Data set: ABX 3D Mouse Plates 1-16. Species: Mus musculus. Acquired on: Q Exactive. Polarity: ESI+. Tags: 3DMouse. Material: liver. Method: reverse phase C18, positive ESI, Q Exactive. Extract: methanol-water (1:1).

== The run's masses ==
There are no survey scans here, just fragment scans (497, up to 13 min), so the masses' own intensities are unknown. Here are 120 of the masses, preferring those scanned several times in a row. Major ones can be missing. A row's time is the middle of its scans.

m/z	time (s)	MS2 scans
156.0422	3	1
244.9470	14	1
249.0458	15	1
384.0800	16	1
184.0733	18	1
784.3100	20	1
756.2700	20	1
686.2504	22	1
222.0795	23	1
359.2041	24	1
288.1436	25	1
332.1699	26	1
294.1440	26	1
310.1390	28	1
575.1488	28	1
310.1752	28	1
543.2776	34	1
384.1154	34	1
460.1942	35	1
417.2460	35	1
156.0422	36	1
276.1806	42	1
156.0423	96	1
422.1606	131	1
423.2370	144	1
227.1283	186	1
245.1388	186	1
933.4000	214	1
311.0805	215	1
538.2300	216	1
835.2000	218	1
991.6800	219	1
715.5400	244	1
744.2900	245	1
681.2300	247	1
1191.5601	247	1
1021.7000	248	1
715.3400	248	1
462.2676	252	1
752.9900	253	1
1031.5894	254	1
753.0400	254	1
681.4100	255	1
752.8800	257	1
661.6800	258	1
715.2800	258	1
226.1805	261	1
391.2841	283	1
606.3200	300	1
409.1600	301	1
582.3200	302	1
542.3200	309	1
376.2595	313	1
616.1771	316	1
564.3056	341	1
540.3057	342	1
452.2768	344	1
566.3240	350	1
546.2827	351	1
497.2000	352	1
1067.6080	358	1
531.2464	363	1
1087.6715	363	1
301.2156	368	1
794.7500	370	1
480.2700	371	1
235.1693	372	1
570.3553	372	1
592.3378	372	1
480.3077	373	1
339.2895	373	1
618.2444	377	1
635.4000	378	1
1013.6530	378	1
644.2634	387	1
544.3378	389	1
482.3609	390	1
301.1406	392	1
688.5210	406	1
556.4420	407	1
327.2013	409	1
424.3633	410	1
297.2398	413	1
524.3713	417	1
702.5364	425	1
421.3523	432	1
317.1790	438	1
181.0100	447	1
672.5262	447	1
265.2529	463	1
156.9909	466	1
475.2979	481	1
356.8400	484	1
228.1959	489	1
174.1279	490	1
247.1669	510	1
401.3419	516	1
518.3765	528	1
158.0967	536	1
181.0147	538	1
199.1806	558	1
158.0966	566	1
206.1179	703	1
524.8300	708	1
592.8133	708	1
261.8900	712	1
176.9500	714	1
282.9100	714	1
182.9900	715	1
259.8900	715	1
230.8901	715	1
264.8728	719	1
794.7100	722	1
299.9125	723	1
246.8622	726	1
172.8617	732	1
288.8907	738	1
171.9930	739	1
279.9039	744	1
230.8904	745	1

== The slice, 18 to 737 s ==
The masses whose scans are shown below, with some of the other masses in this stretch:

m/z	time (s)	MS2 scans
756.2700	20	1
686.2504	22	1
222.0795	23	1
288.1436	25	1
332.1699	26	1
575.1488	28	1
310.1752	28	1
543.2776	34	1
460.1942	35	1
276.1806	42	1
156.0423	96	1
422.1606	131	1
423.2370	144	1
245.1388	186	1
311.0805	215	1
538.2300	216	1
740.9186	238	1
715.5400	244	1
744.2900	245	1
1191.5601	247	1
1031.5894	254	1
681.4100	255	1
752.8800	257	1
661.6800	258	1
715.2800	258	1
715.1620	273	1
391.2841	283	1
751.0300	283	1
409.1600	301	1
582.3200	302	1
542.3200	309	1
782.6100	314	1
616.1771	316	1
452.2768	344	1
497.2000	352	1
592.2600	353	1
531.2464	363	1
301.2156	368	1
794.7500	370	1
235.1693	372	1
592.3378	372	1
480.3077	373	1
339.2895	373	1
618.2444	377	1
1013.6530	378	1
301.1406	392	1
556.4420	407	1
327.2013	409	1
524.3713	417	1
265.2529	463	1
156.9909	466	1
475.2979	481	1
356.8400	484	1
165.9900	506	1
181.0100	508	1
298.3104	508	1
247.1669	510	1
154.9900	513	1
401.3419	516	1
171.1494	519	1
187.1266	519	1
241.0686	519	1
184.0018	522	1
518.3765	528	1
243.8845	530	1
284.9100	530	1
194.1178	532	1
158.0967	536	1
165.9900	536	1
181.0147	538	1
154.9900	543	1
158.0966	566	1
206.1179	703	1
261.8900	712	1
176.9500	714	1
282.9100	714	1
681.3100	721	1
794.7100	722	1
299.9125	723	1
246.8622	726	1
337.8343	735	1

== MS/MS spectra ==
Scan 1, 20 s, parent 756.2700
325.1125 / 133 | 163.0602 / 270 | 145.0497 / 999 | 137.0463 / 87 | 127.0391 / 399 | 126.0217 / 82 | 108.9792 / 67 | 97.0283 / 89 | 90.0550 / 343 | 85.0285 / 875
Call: Tentative composition C34H46NO18+. Confidence 0.76.

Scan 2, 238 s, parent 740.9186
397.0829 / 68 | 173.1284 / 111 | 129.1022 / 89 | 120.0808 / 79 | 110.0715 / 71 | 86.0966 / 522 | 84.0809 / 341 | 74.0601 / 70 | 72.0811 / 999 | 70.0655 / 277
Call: Low-mass fragments fit 129.1022 C6H13N2O+, 86.0966 C5H12N+, 84.0809 C5H10N+, 72.0811 C4H10N+, 70.0655 C4H8N+. Possible markers: 86.0966 (leucine or isoleucine immonium), 84.0809 (lysine or pipecolate immonium), 70.0655 (proline immonium).

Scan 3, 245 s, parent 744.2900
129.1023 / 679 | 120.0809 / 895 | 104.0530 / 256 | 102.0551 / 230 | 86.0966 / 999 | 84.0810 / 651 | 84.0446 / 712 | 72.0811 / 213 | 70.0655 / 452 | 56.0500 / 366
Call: Low-mass fragments fit 129.1023 C6H13N2O+, 120.0809 C8H10N+, 86.0966 C5H12N+, 84.0810 C5H10N+, 84.0446 C4H6NO+. Possible markers: 120.0809 (phenylalanine immonium), 86.0966 (leucine or isoleucine immonium), 84.0810 (lysine or pipecolate immonium).

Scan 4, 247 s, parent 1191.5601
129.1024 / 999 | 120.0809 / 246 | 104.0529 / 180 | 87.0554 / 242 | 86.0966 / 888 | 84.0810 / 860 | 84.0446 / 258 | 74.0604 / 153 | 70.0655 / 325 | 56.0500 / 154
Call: Low-mass fragments fit 129.1024 C6H13N2O+, 86.0966 C5H12N+, 84.0810 C5H10N+, 84.0446 C4H6NO+, 70.0655 C4H8N+. Possible markers: 86.0966 (leucine or isoleucine immonium), 84.0810 (lysine or pipecolate immonium), 84.0446 (glutamate or glutamine fragment).

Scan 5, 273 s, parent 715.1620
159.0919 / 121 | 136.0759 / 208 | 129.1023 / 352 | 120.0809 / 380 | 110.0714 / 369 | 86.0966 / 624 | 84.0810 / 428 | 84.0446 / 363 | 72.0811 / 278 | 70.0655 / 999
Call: Low-mass fragments fit 120.0809 C8H10N+, 110.0714 C5H8N3+, 86.0966 C5H12N+, 84.0810 C5H10N+, 70.0655 C4H8N+. Possible markers: 120.0809 (phenylalanine immonium), 110.0714 (histidine immonium), 86.0966 (leucine or isoleucine immonium). Tentative formulas, best first: C32H31N2O17+, score 0.29.

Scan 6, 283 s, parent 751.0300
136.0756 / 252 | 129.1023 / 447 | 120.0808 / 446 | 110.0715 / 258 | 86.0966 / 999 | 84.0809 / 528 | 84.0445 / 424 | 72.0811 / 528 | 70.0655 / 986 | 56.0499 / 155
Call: Low-mass fragments fit 129.1023 C6H13N2O+, 86.0966 C5H12N+, 84.0809 C5H10N+, 72.0811 C4H10N+, 70.0655 C4H8N+. Possible markers: 86.0966 (leucine or isoleucine immonium), 84.0809 (lysine or pipecolate immonium), 70.0655 (proline immonium).

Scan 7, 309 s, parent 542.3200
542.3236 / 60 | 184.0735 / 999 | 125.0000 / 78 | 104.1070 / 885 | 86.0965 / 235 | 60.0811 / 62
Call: Low-mass fragments fit 104.1070 C5H14NO+, 86.0965 C5H12N+, 60.0811 C3H10N+. Possible markers: 104.1070 (choline).

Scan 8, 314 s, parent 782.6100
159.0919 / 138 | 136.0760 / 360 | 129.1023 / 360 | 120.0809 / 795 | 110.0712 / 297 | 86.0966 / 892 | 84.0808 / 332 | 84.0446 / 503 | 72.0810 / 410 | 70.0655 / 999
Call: Low-mass fragments fit 120.0809 C8H10N+, 86.0966 C5H12N+, 84.0446 C4H6NO+, 72.0810 C4H10N+, 70.0655 C4H8N+. Possible markers: 120.0809 (phenylalanine immonium), 86.0966 (leucine or isoleucine immonium), 84.0446 (glutamate or glutamine fragment).

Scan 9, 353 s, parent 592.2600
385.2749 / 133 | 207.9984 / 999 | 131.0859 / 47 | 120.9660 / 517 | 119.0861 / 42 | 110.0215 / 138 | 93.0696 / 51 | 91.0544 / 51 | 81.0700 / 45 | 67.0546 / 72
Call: Low-mass fragments fit 93.0696 C7H9+, 91.0544 C7H7+, 67.0546 C5H7+.

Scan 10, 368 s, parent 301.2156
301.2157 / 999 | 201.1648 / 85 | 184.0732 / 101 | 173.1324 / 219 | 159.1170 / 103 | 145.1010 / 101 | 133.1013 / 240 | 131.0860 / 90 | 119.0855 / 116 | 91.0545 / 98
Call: Low-mass fragments fit 173.1324 C13H17+, 159.1170 C12H15+, 145.1010 C11H13+, 133.1013 C10H13+, 119.0855 C9H11+. Tentative formulas, best first: C20H29O2+, score 0.73.

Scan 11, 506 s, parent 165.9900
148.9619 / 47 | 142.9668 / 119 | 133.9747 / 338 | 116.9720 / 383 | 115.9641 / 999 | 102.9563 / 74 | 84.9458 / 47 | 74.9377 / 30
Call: Likely inorganic or metal-containing ion. Confidence 0.80.

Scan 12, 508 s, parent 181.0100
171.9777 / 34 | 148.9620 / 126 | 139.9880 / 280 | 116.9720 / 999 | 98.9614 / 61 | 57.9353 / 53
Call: Likely inorganic or metal-containing ion. Confidence 0.80.

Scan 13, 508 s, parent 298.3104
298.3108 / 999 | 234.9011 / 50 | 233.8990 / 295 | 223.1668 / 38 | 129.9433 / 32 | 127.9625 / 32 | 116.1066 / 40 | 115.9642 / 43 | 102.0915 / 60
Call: Tentative composition C19H40NO+.

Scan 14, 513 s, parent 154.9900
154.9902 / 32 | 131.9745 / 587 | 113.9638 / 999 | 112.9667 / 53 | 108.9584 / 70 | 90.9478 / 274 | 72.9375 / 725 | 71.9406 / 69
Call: Likely inorganic or metal-containing ion. Confidence 0.80.

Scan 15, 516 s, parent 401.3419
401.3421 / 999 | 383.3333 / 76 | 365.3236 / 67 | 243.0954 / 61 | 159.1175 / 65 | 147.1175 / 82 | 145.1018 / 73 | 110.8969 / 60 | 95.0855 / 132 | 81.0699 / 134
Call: C27H45O2+; most likely C27H44O2 as [M+H]+. No structure assigned.

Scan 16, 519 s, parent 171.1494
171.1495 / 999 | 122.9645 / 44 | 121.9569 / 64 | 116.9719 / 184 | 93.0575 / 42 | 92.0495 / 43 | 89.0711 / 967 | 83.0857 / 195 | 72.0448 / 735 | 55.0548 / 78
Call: Tentatively 3-Cyclohexyl-1,1-dimethylurea, CN(C)C(=O)NC1CCCCC1 (C9H18N2O, [M+H]+). Confidence 0.58.
Chance of each structure for C9H18N2O [M+H]+:
3-Cyclohexyl-1,1-dimethylurea, CN(C)C(=O)NC1CCCCC1 (58%)
not listed (42%)

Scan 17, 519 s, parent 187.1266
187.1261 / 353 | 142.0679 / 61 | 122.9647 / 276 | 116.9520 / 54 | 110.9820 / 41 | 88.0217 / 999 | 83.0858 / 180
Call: Tentatively 3-cyclohexyl-1,1-dimethylthiourea, CN(C)C(=S)NC1CCCCC1 (C9H18N2S, [M+H]+). Confidence 0.62.
Chance of each structure for C9H18N2S [M+H]+:
3-cyclohexyl-1,1-dimethylthiourea, CN(C)C(=S)NC1CCCCC1 (62%)
not listed (38%)

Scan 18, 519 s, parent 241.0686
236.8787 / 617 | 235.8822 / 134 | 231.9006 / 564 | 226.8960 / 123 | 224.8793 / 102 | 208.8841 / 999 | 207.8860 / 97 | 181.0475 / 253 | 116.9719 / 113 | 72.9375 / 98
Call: Likely inorganic or metal-containing ion. Confidence 0.80.

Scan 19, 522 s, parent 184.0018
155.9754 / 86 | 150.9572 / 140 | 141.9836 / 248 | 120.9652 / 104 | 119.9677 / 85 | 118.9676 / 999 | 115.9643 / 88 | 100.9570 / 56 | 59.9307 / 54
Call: Likely inorganic or metal-containing ion. Confidence 0.80.

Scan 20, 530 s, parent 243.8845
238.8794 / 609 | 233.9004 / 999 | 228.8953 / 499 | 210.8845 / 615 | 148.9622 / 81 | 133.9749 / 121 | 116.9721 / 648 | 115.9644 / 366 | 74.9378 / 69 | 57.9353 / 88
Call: Likely inorganic or metal-containing ion. Confidence 0.80.

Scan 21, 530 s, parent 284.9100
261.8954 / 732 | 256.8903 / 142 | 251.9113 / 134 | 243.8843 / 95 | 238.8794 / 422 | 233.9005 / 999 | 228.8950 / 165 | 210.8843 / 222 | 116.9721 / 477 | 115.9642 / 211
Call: Likely inorganic or metal-containing ion. Confidence 0.80.

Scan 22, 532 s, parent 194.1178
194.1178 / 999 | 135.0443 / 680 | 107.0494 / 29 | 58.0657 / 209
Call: Losses from the precursor: C3H9N to 135.0443. Tentatively (4-carboxyphenyl)methyl-trimethylazanium, C[N+](C)(C)Cc1ccc(C(=O)O)cc1 (C11H16NO2, [M]+). Confidence 0.58.
Chance of each structure for C11H16NO2 [M]+:
(4-carboxyphenyl)methyl-trimethylazanium, C[N+](C)(C)Cc1ccc(C(=O)O)cc1 (58%)
(3-carboxyphenyl)methyl-trimethylazanium, C[N+](C)(C)Cc1cccc(C(=O)O)c1 (6%)
not listed (36%)

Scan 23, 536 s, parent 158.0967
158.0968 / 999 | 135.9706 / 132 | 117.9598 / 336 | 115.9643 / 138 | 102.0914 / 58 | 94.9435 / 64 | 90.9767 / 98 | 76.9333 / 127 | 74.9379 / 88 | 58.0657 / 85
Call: Likely inorganic or metal-containing ion. Confidence 0.80.

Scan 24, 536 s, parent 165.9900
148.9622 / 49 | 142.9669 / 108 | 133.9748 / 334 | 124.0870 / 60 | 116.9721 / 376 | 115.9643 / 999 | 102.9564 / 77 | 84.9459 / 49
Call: Likely inorganic or metal-containing ion. Confidence 0.80.

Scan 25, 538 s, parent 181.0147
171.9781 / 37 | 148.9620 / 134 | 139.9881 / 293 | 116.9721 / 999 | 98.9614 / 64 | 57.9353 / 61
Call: Likely inorganic or metal-containing ion. Confidence 0.80.

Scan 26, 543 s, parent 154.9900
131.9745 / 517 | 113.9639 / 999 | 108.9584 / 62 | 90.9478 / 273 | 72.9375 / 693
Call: Likely inorganic or metal-containing ion. Confidence 0.80.

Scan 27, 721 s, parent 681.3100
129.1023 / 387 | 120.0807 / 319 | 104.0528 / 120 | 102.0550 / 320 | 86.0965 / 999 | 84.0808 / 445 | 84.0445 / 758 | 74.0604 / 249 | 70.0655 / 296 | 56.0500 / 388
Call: Low-mass fragments fit 129.1023 C6H13N2O+, 86.0965 C5H12N+, 84.0808 C5H10N+, 84.0445 C4H6NO+, 56.0500 C3H6N+. Possible markers: 86.0965 (leucine or isoleucine immonium), 84.0808 (lysine or pipecolate immonium), 84.0445 (glutamate or glutamine fragment).

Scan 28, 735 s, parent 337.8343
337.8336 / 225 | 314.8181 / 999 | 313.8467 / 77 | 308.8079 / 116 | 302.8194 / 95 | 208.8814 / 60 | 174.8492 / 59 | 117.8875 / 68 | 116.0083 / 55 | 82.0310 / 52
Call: Likely inorganic or metal-containing ion. Confidence 0.65.

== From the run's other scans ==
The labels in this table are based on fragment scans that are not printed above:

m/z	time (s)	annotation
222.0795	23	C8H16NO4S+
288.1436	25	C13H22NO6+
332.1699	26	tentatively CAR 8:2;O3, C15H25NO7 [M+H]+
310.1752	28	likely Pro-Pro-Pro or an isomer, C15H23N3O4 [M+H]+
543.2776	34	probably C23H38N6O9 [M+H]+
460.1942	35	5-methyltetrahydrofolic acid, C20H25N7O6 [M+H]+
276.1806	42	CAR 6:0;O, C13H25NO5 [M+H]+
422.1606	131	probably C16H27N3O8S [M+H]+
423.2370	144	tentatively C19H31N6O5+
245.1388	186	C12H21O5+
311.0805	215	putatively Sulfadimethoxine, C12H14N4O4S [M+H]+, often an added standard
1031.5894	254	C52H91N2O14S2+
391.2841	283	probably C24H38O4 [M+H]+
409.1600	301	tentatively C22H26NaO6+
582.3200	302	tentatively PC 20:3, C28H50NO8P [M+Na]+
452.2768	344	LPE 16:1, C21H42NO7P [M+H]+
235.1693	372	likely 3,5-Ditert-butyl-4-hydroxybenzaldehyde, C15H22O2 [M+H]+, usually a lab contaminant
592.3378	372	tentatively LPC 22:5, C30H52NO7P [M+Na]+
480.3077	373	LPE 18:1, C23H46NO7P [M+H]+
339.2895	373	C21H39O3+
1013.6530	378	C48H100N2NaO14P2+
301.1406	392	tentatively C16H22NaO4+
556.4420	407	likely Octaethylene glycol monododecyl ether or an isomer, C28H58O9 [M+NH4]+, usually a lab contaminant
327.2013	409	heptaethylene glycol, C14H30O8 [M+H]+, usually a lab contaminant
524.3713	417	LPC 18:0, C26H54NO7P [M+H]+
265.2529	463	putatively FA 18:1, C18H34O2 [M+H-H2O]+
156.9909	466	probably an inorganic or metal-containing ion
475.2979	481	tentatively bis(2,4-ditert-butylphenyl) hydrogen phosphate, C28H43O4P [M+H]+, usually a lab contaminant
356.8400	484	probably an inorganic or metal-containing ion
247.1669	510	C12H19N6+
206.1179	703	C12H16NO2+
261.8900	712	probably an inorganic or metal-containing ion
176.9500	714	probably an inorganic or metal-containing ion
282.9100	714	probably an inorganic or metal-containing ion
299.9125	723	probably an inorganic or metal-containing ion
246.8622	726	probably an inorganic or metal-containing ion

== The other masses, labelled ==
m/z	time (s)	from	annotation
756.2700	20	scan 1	tentatively C34H46NO18+
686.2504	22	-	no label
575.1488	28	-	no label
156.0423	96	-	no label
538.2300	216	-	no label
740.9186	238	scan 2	no label
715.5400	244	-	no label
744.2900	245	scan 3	no label
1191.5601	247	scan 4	no label
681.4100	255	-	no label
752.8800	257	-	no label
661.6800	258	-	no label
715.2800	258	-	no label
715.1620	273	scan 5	no label
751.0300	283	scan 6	no label
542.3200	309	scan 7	no label
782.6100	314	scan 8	no label
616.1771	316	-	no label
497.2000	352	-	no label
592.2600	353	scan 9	no label
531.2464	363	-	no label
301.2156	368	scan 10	no label
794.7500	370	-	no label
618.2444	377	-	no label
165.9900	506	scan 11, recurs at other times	probably an inorganic or metal-containing ion (perhaps background, or a peak's tail)
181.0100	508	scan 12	probably an inorganic or metal-containing ion
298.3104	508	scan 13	tentatively C19H40NO+
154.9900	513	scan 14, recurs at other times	probably an inorganic or metal-containing ion (perhaps background, or a peak's tail)
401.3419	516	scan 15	probably C27H44O2 [M+H]+
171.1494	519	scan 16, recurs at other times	tentatively 3-Cyclohexyl-1,1-dimethylurea, C9H18N2O [M+H]+ (perhaps background, or a peak's tail)
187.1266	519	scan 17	tentatively 3-cyclohexyl-1,1-dimethylthiourea, C9H18N2S [M+H]+
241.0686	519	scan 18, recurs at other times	probably an inorganic or metal-containing ion (perhaps background, or a peak's tail)
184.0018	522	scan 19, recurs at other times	probably an inorganic or metal-containing ion (perhaps background, or a peak's tail)
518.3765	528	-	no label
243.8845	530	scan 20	probably an inorganic or metal-containing ion
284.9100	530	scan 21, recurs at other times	probably an inorganic or metal-containing ion (perhaps background, or a peak's tail)
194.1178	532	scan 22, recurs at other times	tentatively (4-carboxyphenyl)methyl-trimethylazanium, C11H16NO2 [M]+, usually a lab contaminant (perhaps background, or a peak's tail)
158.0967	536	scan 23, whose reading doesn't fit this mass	no label
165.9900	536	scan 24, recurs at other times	probably an inorganic or metal-containing ion (perhaps background, or a peak's tail)
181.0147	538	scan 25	probably an inorganic or metal-containing ion
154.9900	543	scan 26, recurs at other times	probably an inorganic or metal-containing ion (perhaps background, or a peak's tail)
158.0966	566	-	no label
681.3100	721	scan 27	no label
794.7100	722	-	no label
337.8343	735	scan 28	probably an inorganic or metal-containing ion